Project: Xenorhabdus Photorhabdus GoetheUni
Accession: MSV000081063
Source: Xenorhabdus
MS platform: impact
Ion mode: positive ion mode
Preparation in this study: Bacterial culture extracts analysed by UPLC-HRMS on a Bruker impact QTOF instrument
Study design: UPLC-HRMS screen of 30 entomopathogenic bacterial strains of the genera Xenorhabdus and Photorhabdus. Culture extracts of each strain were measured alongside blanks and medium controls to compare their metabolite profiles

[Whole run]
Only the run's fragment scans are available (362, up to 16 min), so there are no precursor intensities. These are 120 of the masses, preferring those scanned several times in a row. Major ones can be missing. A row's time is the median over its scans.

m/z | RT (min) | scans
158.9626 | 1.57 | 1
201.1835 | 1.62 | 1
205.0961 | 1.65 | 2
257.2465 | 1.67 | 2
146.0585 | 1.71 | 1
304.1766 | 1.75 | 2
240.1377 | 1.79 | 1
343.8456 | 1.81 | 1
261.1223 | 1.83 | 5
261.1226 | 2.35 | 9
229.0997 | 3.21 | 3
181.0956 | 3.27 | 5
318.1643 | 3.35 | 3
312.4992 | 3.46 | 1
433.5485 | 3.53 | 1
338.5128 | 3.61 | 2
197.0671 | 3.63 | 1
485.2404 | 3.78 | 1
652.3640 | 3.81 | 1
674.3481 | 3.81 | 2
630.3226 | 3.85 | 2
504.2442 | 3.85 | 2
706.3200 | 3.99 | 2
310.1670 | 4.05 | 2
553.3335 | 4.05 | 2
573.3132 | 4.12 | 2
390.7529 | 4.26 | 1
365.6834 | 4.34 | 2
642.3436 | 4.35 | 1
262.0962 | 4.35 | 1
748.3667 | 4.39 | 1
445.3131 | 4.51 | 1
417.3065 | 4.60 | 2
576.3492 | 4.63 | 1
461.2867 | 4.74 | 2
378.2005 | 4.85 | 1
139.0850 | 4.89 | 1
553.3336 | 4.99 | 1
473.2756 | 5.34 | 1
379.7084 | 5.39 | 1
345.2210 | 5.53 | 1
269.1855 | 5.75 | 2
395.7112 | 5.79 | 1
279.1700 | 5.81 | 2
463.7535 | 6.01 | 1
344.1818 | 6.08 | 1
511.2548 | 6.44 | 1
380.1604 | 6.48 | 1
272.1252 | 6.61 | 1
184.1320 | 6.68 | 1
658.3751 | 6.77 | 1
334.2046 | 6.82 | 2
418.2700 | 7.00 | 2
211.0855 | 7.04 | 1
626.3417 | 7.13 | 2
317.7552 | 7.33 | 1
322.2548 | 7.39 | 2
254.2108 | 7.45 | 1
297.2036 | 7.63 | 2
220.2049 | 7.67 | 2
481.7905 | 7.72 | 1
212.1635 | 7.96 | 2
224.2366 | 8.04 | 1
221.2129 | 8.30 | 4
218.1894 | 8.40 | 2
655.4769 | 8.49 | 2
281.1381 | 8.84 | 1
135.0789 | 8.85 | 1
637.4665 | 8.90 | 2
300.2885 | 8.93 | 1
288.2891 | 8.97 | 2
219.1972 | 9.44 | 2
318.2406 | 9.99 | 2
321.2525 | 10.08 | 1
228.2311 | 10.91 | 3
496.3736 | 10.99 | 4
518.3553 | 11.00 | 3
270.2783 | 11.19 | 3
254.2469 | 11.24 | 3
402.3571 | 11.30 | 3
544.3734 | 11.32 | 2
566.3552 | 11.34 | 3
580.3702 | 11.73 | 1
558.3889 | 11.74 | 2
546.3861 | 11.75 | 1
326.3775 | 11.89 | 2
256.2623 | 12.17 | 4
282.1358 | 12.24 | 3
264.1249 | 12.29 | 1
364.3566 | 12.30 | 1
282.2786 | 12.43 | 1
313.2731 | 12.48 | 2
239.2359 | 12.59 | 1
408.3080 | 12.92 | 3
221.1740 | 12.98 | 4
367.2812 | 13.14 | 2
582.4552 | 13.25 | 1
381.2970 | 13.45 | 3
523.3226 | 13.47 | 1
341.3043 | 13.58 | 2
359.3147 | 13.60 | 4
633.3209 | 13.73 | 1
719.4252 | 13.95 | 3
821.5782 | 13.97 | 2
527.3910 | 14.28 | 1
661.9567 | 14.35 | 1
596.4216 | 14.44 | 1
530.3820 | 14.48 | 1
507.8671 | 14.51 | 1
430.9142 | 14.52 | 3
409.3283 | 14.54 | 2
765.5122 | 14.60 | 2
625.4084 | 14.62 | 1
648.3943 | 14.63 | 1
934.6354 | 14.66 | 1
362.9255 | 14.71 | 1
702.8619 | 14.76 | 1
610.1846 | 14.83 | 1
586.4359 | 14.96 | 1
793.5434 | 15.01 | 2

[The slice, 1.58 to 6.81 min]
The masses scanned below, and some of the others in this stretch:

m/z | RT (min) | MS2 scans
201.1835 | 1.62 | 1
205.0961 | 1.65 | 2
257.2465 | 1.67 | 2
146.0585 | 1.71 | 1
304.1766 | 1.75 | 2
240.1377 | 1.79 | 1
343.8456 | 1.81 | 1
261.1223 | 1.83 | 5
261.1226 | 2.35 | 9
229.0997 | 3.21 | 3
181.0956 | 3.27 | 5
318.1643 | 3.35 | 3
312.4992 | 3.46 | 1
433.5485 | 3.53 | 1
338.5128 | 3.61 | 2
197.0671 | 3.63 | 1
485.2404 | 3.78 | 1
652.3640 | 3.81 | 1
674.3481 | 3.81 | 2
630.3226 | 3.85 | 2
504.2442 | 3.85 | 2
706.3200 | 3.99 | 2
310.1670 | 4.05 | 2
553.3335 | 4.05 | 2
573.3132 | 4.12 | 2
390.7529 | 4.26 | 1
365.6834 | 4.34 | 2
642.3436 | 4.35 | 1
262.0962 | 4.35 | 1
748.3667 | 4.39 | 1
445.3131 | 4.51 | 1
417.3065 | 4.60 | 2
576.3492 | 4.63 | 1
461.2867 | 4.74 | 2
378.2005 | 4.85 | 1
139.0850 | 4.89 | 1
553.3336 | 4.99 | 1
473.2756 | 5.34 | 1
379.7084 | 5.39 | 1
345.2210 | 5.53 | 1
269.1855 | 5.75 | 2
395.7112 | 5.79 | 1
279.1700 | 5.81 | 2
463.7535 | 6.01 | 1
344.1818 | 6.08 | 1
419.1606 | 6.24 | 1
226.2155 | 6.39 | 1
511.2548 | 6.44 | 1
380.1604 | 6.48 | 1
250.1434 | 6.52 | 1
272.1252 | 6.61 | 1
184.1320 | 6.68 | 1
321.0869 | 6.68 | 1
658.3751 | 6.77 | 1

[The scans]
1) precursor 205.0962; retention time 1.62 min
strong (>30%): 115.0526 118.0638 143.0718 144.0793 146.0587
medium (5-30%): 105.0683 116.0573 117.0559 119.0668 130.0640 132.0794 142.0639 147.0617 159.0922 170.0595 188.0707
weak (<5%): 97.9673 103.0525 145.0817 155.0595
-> Level 2: Tryptophan | C11H12N2O2 | [M+H]+ | NC(Cc1c[nH]c2ccccc12)C(=O)O.
Peak assignments:
- 188.0707: C11H10NO2+ (NH3 lost)
- 170.0595: C11H8NO+ (H2O + NH3 lost)
- 159.0922: C10H11N2+ tryptophan immonium
- 146.0587: C9H8NO+ (C2H5NO lost)
- 144.0793: C10H10N+ (CH3NO2 lost)
- 142.0639: C10H8N+ (CH5NO2 lost)
- 132.0794: C9H10N+ (*Cc1c[nH]c2ccccc12)
- 130.0640: C9H8N+ indolylmethyl (quinolinium)
- 118.0638: C8H8N+ (*c1c[nH]c2ccccc12)
- 115.0526: C9H7+ (C2H6N2O2 lost)

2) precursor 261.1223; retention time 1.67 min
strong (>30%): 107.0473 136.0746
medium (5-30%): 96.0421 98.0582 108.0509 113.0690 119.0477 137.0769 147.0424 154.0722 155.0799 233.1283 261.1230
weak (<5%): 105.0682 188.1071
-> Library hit: cyclo(tyrosyl-prolyl); C14H16N2O3; [M+H]+; O=C1C(Cc2ccc(O)cc2)N=C(O)C2CCCN12.
Peak assignments:
- 261.1230: C14H17N2O3+ precursor
- 233.1283: C13H17N2O2+ (CO lost)
- 188.1071: C12H14NO+ (C2H3NO2 lost)
- 155.0799: C7H11N2O2+ (*C1N=C(O)C2CCCN2C1=O)
- 147.0424: C9H7O2+ (C5H10N2O lost)
- 136.0746: C8H10NO+ tyrosine immonium
- 119.0477: C8H7O+ (C6H10N2O2 lost)
- 113.0690: C5H9N2O+ (C9H8O2 lost)
- 107.0473: C7H7O+ hydroxybenzyl
- 98.0582: C5H8NO+ (C9H9NO2 lost)
- 96.0421: C5H6NO+ (C9H11NO2 lost)

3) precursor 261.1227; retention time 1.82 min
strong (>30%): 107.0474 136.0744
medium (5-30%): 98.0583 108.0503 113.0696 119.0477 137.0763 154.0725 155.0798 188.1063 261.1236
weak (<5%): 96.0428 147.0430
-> Neutral formula C14H16N2O3 ([M+H]+); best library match cyclo(tyrosyl-prolyl), SMILES O=C1C(Cc2ccc(O)cc2)N=C(O)C2CCCN12.
Peak assignments:
- 261.1236: C14H17N2O3+ precursor
- 188.1063: C12H14NO+ (C2H3NO2 lost)
- 155.0798: C7H11N2O2+ (*C1N=C(O)C2CCCN2C1=O)
- 147.0430: C9H7O2+ (C5H10N2O lost)
- 136.0744: C8H10NO+ tyrosine immonium
- 119.0477: C8H7O+ (C6H10N2O2 lost)
- 113.0696: C5H9N2O+ (C9H8O2 lost)
- 107.0474: C7H7O+ hydroxybenzyl
- 98.0583: C5H8NO+ (C9H9NO2 lost)

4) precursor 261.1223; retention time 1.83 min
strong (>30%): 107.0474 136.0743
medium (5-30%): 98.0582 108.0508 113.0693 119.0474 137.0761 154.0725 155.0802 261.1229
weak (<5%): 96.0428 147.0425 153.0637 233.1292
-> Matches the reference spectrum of cyclo(tyrosyl-prolyl). Formula C14H16N2O3, ion [M+H]+, structure O=C1C(Cc2ccc(O)cc2)N=C(O)C2CCCN12.
Peak assignments:
- 261.1229: C14H17N2O3+ precursor
- 233.1292: C13H17N2O2+ (CO lost)
- 155.0802: C7H11N2O2+ (*C1N=C(O)C2CCCN2C1=O)
- 153.0637: C7H9N2O2+ (*C1N=C(O)C2CCCN2C1=O)
- 147.0425: C9H7O2+ (C5H10N2O lost)
- 136.0743: C8H10NO+ tyrosine immonium
- 119.0474: C8H7O+ (C6H10N2O2 lost)
- 113.0693: C5H9N2O+ (C9H8O2 lost)
- 107.0474: C7H7O+ hydroxybenzyl
- 98.0582: C5H8NO+ (C9H9NO2 lost)

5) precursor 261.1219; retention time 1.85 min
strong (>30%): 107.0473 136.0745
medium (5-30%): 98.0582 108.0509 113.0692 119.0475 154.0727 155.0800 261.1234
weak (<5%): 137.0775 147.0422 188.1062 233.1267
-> cyclo(tyrosyl-prolyl), C14H16N2O3, [M+H]+, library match (level 2). SMILES C12CCCN1C(=O)C(Cc1ccc(O)cc1)N=C2O Isomers are not excluded.
Peak assignments:
- 261.1234: C14H17N2O3+ precursor
- 233.1267: C13H17N2O2+ (CO lost)
- 188.1062: C12H14NO+ (C2H3NO2 lost)
- 155.0800: C7H11N2O2+ (*C1N=C(O)C2CCCN2C1=O)
- 147.0422: C9H7O2+ (C5H10N2O lost)
- 136.0745: C8H10NO+ tyrosine immonium
- 119.0475: C8H7O+ (C6H10N2O2 lost)
- 113.0692: C5H9N2O+ (C9H8O2 lost)
- 107.0473: C7H7O+ hydroxybenzyl
- 98.0582: C5H8NO+ (C9H9NO2 lost)

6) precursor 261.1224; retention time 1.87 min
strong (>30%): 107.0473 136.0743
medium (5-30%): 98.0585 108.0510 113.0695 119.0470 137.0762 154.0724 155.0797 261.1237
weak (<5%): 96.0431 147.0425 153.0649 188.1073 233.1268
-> Neutral formula C14H16N2O3 ([M+H]+); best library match cyclo(tyrosyl-prolyl), SMILES O=C1C(Cc2ccc(O)cc2)N=C(O)C2CCCN12.
Peak assignments:
- 261.1237: C14H17N2O3+ precursor
- 233.1268: C13H17N2O2+ (CO lost)
- 188.1073: C12H14NO+ (C2H3NO2 lost)
- 155.0797: C7H11N2O2+ (*C1N=C(O)C2CCCN2C1=O)
- 153.0649: C7H9N2O2+ (*C1N=C(O)C2CCCN2C1=O)
- 147.0425: C9H7O2+ (C5H10N2O lost)
- 136.0743: C8H10NO+ tyrosine immonium
- 119.0470: C8H7O+ (C6H10N2O2 lost)
- 113.0695: C5H9N2O+ (C9H8O2 lost)
- 107.0473: C7H7O+ hydroxybenzyl
- 98.0585: C5H8NO+ (C9H9NO2 lost)

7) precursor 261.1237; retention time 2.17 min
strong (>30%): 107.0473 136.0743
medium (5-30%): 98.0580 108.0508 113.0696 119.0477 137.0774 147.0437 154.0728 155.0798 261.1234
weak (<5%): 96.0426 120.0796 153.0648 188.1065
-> cyclo(tyrosyl-prolyl), C14H16N2O3, [M+H]+, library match (level 2). SMILES O=C1C(Cc2ccc(O)cc2)N=C(O)C2CCCN12.
Peak assignments:
- 261.1234: C14H17N2O3+ precursor
- 188.1065: C12H14NO+ (C2H3NO2 lost)
- 155.0798: C7H11N2O2+ (*C1N=C(O)C2CCCN2C1=O)
- 153.0648: C7H9N2O2+ (*C1N=C(O)C2CCCN2C1=O)
- 147.0437: C9H7O2+ (C5H10N2O lost)
- 136.0743: C8H10NO+ tyrosine immonium
- 119.0477: C8H7O+ (C6H10N2O2 lost)
- 113.0696: C5H9N2O+ (C9H8O2 lost)
- 107.0473: C7H7O+ hydroxybenzyl
- 98.0580: C5H8NO+ (C9H9NO2 lost)

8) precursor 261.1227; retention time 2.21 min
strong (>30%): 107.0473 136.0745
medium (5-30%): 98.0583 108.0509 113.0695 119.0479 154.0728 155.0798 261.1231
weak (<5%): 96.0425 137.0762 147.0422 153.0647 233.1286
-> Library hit: cyclo(tyrosyl-prolyl); C14H16N2O3; [M+H]+; O=C1C(Cc2ccc(O)cc2)N=C(O)C2CCCN12.
Peak assignments:
- 261.1231: C14H17N2O3+ precursor
- 233.1286: C13H17N2O2+ (CO lost)
- 155.0798: C7H11N2O2+ (*C1N=C(O)C2CCCN2C1=O)
- 153.0647: C7H9N2O2+ (*C1N=C(O)C2CCCN2C1=O)
- 147.0422: C9H7O2+ (C5H10N2O lost)
- 136.0745: C8H10NO+ tyrosine immonium
- 119.0479: C8H7O+ (C6H10N2O2 lost)
- 113.0695: C5H9N2O+ (C9H8O2 lost)
- 107.0473: C7H7O+ hydroxybenzyl
- 98.0583: C5H8NO+ (C9H9NO2 lost)

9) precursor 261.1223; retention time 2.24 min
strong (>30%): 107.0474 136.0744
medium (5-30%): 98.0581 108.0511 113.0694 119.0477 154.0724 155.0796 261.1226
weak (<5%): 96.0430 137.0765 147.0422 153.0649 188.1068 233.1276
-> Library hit: cyclo(tyrosyl-prolyl); C14H16N2O3; [M+H]+; O=C1C(Cc2ccc(O)cc2)N=C(O)C2CCCN12.
Peak assignments:
- 261.1226: C14H17N2O3+ precursor
- 233.1276: C13H17N2O2+ (CO lost)
- 188.1068: C12H14NO+ (C2H3NO2 lost)
- 155.0796: C7H11N2O2+ (*C1N=C(O)C2CCCN2C1=O)
- 153.0649: C7H9N2O2+ (*C1N=C(O)C2CCCN2C1=O)
- 147.0422: C9H7O2+ (C5H10N2O lost)
- 136.0744: C8H10NO+ tyrosine immonium
- 119.0477: C8H7O+ (C6H10N2O2 lost)
- 113.0694: C5H9N2O+ (C9H8O2 lost)
- 107.0474: C7H7O+ hydroxybenzyl
- 98.0581: C5H8NO+ (C9H9NO2 lost)

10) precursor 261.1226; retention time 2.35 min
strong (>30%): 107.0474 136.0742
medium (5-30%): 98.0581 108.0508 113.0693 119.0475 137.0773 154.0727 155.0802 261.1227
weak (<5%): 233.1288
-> [M+H]+, C14H16N2O3, O=C1C(Cc2ccc(O)cc2)N=C(O)C2CCCN12, cyclo(tyrosyl-prolyl) [level 2].
Peak assignments:
- 261.1227: C14H17N2O3+ precursor
- 233.1288: C13H17N2O2+ (CO lost)
- 155.0802: C7H11N2O2+ (*C1N=C(O)C2CCCN2C1=O)
- 136.0742: C8H10NO+ tyrosine immonium
- 119.0475: C8H7O+ (C6H10N2O2 lost)
- 113.0693: C5H9N2O+ (C9H8O2 lost)
- 107.0474: C7H7O+ hydroxybenzyl
- 98.0581: C5H8NO+ (C9H9NO2 lost)

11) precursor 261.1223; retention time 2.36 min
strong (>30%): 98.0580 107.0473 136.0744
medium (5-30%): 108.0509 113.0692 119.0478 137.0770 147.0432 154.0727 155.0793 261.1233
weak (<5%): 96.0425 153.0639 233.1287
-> C14H16N2O3, seen as [M+H]+. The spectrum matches cyclo(tyrosyl-prolyl), O=C1C(Cc2ccc(O)cc2)N=C(O)C2CCCN12 (MSI level 2).
Peak assignments:
- 261.1233: C14H17N2O3+ precursor
- 233.1287: C13H17N2O2+ (CO lost)
- 155.0793: C7H11N2O2+ (*C1N=C(O)C2CCCN2C1=O)
- 153.0639: C7H9N2O2+ (*C1N=C(O)C2CCCN2C1=O)
- 147.0432: C9H7O2+ (C5H10N2O lost)
- 136.0744: C8H10NO+ tyrosine immonium
- 119.0478: C8H7O+ (C6H10N2O2 lost)
- 113.0692: C5H9N2O+ (C9H8O2 lost)
- 107.0473: C7H7O+ hydroxybenzyl
- 98.0580: C5H8NO+ (C9H9NO2 lost)

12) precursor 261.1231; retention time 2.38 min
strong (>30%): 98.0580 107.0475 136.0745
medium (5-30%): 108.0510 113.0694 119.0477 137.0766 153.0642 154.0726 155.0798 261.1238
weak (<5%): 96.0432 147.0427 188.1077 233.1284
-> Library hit: cyclo(tyrosyl-prolyl); C14H16N2O3; [M+H]+; O=C1C(Cc2ccc(O)cc2)N=C(O)C2CCCN12.
Peak assignments:
- 261.1238: C14H17N2O3+ precursor
- 233.1284: C13H17N2O2+ (CO lost)
- 188.1077: C12H14NO+ (C2H3NO2 lost)
- 155.0798: C7H11N2O2+ (*C1N=C(O)C2CCCN2C1=O)
- 153.0642: C7H9N2O2+ (*C1N=C(O)C2CCCN2C1=O)
- 147.0427: C9H7O2+ (C5H10N2O lost)
- 136.0745: C8H10NO+ tyrosine immonium
- 119.0477: C8H7O+ (C6H10N2O2 lost)
- 113.0694: C5H9N2O+ (C9H8O2 lost)
- 107.0475: C7H7O+ hydroxybenzyl
- 98.0580: C5H8NO+ (C9H9NO2 lost)

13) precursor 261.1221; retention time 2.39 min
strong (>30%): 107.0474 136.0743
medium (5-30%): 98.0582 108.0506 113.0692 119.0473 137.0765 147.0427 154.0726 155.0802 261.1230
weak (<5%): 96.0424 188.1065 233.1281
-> Level 2: cyclo(tyrosyl-prolyl) | C14H16N2O3 | [M+H]+ | O=C1C(Cc2ccc(O)cc2)N=C(O)C2CCCN12.
Peak assignments:
- 261.1230: C14H17N2O3+ precursor
- 233.1281: C13H17N2O2+ (CO lost)
- 188.1065: C12H14NO+ (C2H3NO2 lost)
- 155.0802: C7H11N2O2+ (*C1N=C(O)C2CCCN2C1=O)
- 147.0427: C9H7O2+ (C5H10N2O lost)
- 136.0743: C8H10NO+ tyrosine immonium
- 119.0473: C8H7O+ (C6H10N2O2 lost)
- 113.0692: C5H9N2O+ (C9H8O2 lost)
- 107.0474: C7H7O+ hydroxybenzyl
- 98.0582: C5H8NO+ (C9H9NO2 lost)

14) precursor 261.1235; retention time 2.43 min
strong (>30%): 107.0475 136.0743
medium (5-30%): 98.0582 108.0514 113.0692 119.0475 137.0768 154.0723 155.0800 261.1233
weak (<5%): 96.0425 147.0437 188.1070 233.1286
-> Level 2: cyclo(tyrosyl-prolyl) | C14H16N2O3 | [M+H]+ | O=C1C(Cc2ccc(O)cc2)N=C(O)C2CCCN12.
Peak assignments:
- 261.1233: C14H17N2O3+ precursor
- 233.1286: C13H17N2O2+ (CO lost)
- 188.1070: C12H14NO+ (C2H3NO2 lost)
- 155.0800: C7H11N2O2+ (*C1N=C(O)C2CCCN2C1=O)
- 147.0437: C9H7O2+ (C5H10N2O lost)
- 136.0743: C8H10NO+ tyrosine immonium
- 119.0475: C8H7O+ (C6H10N2O2 lost)
- 113.0692: C5H9N2O+ (C9H8O2 lost)
- 107.0475: C7H7O+ hydroxybenzyl
- 98.0582: C5H8NO+ (C9H9NO2 lost)

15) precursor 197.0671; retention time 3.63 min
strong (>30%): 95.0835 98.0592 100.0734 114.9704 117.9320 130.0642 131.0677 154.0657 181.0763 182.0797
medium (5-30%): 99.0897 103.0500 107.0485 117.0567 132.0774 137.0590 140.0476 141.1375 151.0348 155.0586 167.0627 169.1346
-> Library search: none. No confident formula. Losses from the precursor: H3PO4 to 99.0897. Fragments with one fitting formula: 99.0897 C5H11N2+.

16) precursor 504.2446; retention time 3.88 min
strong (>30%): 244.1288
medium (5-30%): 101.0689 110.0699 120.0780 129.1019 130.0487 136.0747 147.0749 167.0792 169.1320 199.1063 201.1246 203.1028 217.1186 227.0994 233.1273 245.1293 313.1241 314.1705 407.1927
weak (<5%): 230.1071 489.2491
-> Ion C24H34N5O7+, likely [M+H]+ of C24H33N5O7; structure open. (p = 0.92).
Peak assignments:
- 244.1288: C10H18N3O4+
- 233.1273: C13H17N2O2+
- 203.1028: C8H15N2O4+
- 199.1063: C9H15N2O3+
- 169.1320: C9H17N2O+
- 147.0749: C5H11N2O3+
- 136.0747: C8H10NO+
- 130.0487: C5H8NO3+
- 129.1019: C6H13N2O+
- 110.0699: C5H8N3+
Possible structures for C24H33N5O7 [M+H]+ (probability):
- NC(=O)CCC(NC(=O)C1CCCN1C(=O)C(Cc1ccc(O)cc1)NC(=O)C1CCCN1)C(=O)O (in silico), p=0.21
- not listed, p=0.79

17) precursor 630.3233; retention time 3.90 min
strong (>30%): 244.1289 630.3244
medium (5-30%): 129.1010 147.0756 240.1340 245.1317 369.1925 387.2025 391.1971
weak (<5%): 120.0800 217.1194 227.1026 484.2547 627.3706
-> Ion C30H44N7O8+, likely [M+H]+ of C30H43N7O8; structure open. (p = 0.98).
Peak assignments:
- 630.3244: C30H44N7O8+ precursor
- 147.0756: C5H11N2O3+
- 129.1010: C6H13N2O+
Possible structures for C30H43N7O8 [M+H]+ (probability):
- NCCCCC(NC(=O)C1CCC(=O)N1)C(=O)NC(Cc1ccccc1)C(=O)N1CCCC1C(=O)NC(CCC(N)=O)C(=O)O (in silico), p=0.23
- not listed, p=0.77

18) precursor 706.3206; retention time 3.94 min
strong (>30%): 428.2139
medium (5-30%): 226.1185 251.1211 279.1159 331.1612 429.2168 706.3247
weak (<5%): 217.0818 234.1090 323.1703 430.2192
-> Ion C32H48N7O9S+, likely [M+H]+ of C32H47N7O9S; structure open. (p = 0.98).
Possible structures for C32H47N7O9S [M+H]+ (probability):
- CSCCC(N)C(=O)NC(Cc1ccccc1)C(=O)N1CCCC1C(=O)N1CCCC1C(=O)NC(CCC(N)=O)C(=O)NC(CO)C(=O)O (in silico), p=0.21
- not listed, p=0.79

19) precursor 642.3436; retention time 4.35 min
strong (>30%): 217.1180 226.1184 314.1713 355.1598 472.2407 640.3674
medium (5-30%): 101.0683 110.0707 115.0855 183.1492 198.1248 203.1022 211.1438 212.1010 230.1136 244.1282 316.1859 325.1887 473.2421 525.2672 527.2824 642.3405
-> Ion C28H48N7O10+, likely [M+H]+ of C28H47N7O10; structure open. This scan alone may not settle the call. (p = 0.80).
Peak assignments:
- 642.3405: C28H48N7O10+ precursor
- 325.1887: C20H25N2O2+
- 226.1184: C10H16N3O3+
- 212.1010: C9H14N3O3+
- 211.1438: C11H19N2O2+
- 198.1248: C14H16N+
- 183.1492: C10H19N2O+
- 115.0855: C5H11N2O+
- 110.0707: C5H8N3+

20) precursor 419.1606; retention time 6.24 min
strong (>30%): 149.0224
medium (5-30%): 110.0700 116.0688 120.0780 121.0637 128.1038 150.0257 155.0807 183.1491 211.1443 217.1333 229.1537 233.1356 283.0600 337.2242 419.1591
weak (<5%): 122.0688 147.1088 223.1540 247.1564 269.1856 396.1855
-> Ion C19H28N2NaO5S+, likely [M+Na]+ of C19H28N2O5S; structure open. This ion alone may not settle the call. (p = 0.71).
Peak assignments:
- 419.1591: C19H28N2NaO5S+ precursor
- 223.1540: C10H23O5+ (C9H5N2NaS lost)
- 183.1491: C10H19N2O+
- 149.0224: C8H5O3+
- 121.0637: C8H9O+
- 120.0780: C6H11NNa+
- 116.0688: C5H10NO2+

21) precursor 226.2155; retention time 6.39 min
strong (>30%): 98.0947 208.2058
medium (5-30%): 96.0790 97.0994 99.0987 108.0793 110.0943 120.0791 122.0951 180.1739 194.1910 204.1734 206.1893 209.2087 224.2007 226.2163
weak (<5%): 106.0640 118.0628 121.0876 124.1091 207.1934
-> Ion formula C14H28NO+; adduct and structure open. (p = 1.00).
Peak assignments:
- 226.2163: C14H28NO+ precursor
- 208.2058: C14H26N+ (H2O lost)
- 194.1910: C13H24N+ (CH4O lost)
- 180.1739: C12H22N+ (C2H6O lost)
- 122.0951: C8H12N+
- 110.0943: C7H12N+ (C7H16O lost)
- 108.0793: C7H10N+
- 98.0947: C6H12N+ (C8H16O lost)
- 97.0994: C7H13+ (C7H15NO lost)
- 96.0790: C6H10N+ (C8H18O lost)

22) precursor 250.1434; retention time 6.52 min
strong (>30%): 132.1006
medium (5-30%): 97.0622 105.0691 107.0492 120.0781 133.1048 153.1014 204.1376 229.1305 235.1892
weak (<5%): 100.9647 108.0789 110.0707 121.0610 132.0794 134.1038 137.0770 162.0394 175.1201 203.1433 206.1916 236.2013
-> Ion formula C14H20NO3+; adduct and structure open. (p = 0.94).
Peak assignments:
- 204.1376: C13H18NO+ (CH2O2 lost)
- 132.1006: C6H14NO2+ (C8H6O lost)
- 132.0794: C9H10N+ (C5H10O3 lost)
- 108.0789: C7H10N+ (C7H10O3 lost)
- 107.0492: C7H7O+ (C7H13NO2 lost)
- 105.0691: C8H9+ (C6H11NO3 lost)

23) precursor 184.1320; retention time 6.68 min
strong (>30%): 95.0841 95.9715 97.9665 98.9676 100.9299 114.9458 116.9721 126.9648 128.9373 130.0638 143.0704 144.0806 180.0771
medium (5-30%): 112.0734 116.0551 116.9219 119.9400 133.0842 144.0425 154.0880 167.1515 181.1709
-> Tentative composition C10H18NO2+. Much of the strong signal is not assigned to this ion.

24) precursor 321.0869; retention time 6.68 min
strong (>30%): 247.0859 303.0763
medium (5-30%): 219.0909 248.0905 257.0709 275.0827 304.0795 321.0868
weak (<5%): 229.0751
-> Ion C18H13N2O4+, likely [M+H]+ of C18H12N2O4; structure open. (p = 0.72).
Peak assignments:
- 321.0868: C18H13N2O4+ precursor
- 303.0763: C18H11N2O3+ (H2O lost)
- 275.0827: C17H11N2O2+ (CH2O2 lost)
- 257.0709: C17H9N2O+ (CH2O2 + H2O lost)
- 247.0859: C16H11N2O+ (C2H2O3 lost)
- 219.0909: C15H11N2+ (C3H2O4 lost)

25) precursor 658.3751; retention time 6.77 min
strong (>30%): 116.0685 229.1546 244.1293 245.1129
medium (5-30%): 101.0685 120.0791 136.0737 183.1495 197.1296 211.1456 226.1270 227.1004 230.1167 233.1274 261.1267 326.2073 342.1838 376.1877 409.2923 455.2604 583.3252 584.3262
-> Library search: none. No confident formula. Fragments with one fitting formula: 116.0685 C5H10NO2+, 101.0685 C4H9N2O+.

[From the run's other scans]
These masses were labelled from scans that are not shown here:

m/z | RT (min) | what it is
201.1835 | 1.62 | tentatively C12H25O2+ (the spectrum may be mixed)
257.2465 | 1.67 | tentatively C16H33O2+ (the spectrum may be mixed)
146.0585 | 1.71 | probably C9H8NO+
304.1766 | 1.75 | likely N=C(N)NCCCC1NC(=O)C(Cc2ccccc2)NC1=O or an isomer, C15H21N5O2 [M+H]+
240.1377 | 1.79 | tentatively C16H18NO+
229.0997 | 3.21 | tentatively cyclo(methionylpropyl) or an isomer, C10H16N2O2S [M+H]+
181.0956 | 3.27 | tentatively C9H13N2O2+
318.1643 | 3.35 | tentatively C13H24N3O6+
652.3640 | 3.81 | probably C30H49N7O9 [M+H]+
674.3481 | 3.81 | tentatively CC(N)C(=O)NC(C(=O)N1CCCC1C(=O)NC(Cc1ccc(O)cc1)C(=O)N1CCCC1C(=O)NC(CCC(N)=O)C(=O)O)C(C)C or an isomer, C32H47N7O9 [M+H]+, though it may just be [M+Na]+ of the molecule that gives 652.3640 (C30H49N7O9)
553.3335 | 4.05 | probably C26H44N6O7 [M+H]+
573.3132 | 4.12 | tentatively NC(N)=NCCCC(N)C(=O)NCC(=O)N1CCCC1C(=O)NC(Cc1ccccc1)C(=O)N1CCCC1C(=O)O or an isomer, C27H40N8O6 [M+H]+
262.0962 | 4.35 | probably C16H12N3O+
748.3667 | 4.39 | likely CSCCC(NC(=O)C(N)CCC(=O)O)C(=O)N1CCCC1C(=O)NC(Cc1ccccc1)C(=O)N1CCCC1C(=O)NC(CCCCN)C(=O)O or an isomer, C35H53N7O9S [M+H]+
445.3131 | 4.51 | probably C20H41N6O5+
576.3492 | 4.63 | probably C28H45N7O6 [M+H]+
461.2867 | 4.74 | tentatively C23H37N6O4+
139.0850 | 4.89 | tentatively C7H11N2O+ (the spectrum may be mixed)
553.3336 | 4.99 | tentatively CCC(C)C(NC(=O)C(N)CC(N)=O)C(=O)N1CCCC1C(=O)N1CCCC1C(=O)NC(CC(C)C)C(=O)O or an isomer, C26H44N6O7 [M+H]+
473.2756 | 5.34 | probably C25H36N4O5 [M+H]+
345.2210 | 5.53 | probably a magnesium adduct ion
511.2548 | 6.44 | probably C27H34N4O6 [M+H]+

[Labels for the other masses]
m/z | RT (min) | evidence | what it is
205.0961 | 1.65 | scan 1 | putatively Tryptophan, C11H12N2O2 [M+H]+
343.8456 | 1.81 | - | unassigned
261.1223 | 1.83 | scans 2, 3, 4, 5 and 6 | putatively cyclo(tyrosyl-prolyl), C14H16N2O3 [M+H]+
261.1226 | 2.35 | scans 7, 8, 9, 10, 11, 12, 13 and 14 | putatively cyclo(tyrosyl-prolyl), C14H16N2O3 [M+H]+
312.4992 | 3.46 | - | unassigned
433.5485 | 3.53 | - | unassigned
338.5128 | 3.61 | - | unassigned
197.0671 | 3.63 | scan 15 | unassigned
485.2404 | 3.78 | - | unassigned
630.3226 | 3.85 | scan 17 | probably C30H43N7O8 [M+H]+
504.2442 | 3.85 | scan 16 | probably C24H33N5O7 [M+H]+
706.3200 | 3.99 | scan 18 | probably C32H47N7O9S [M+H]+
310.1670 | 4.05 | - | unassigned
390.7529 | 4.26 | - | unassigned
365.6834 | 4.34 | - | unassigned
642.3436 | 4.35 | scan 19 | probably C28H47N7O10 [M+H]+
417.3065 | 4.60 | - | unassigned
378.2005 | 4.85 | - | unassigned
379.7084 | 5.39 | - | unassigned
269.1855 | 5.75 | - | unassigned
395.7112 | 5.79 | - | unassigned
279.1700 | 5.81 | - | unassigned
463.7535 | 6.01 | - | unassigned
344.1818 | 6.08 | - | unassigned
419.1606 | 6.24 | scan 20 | probably C19H28N2O5S [M+Na]+
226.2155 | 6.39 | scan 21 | C14H28NO+
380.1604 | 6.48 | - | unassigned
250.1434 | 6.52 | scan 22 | C14H20NO3+
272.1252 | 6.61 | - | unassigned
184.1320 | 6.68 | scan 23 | tentatively C10H18NO2+ (the spectrum may be mixed)
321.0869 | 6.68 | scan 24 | probably C18H12N2O4 [M+H]+
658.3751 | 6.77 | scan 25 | unassigned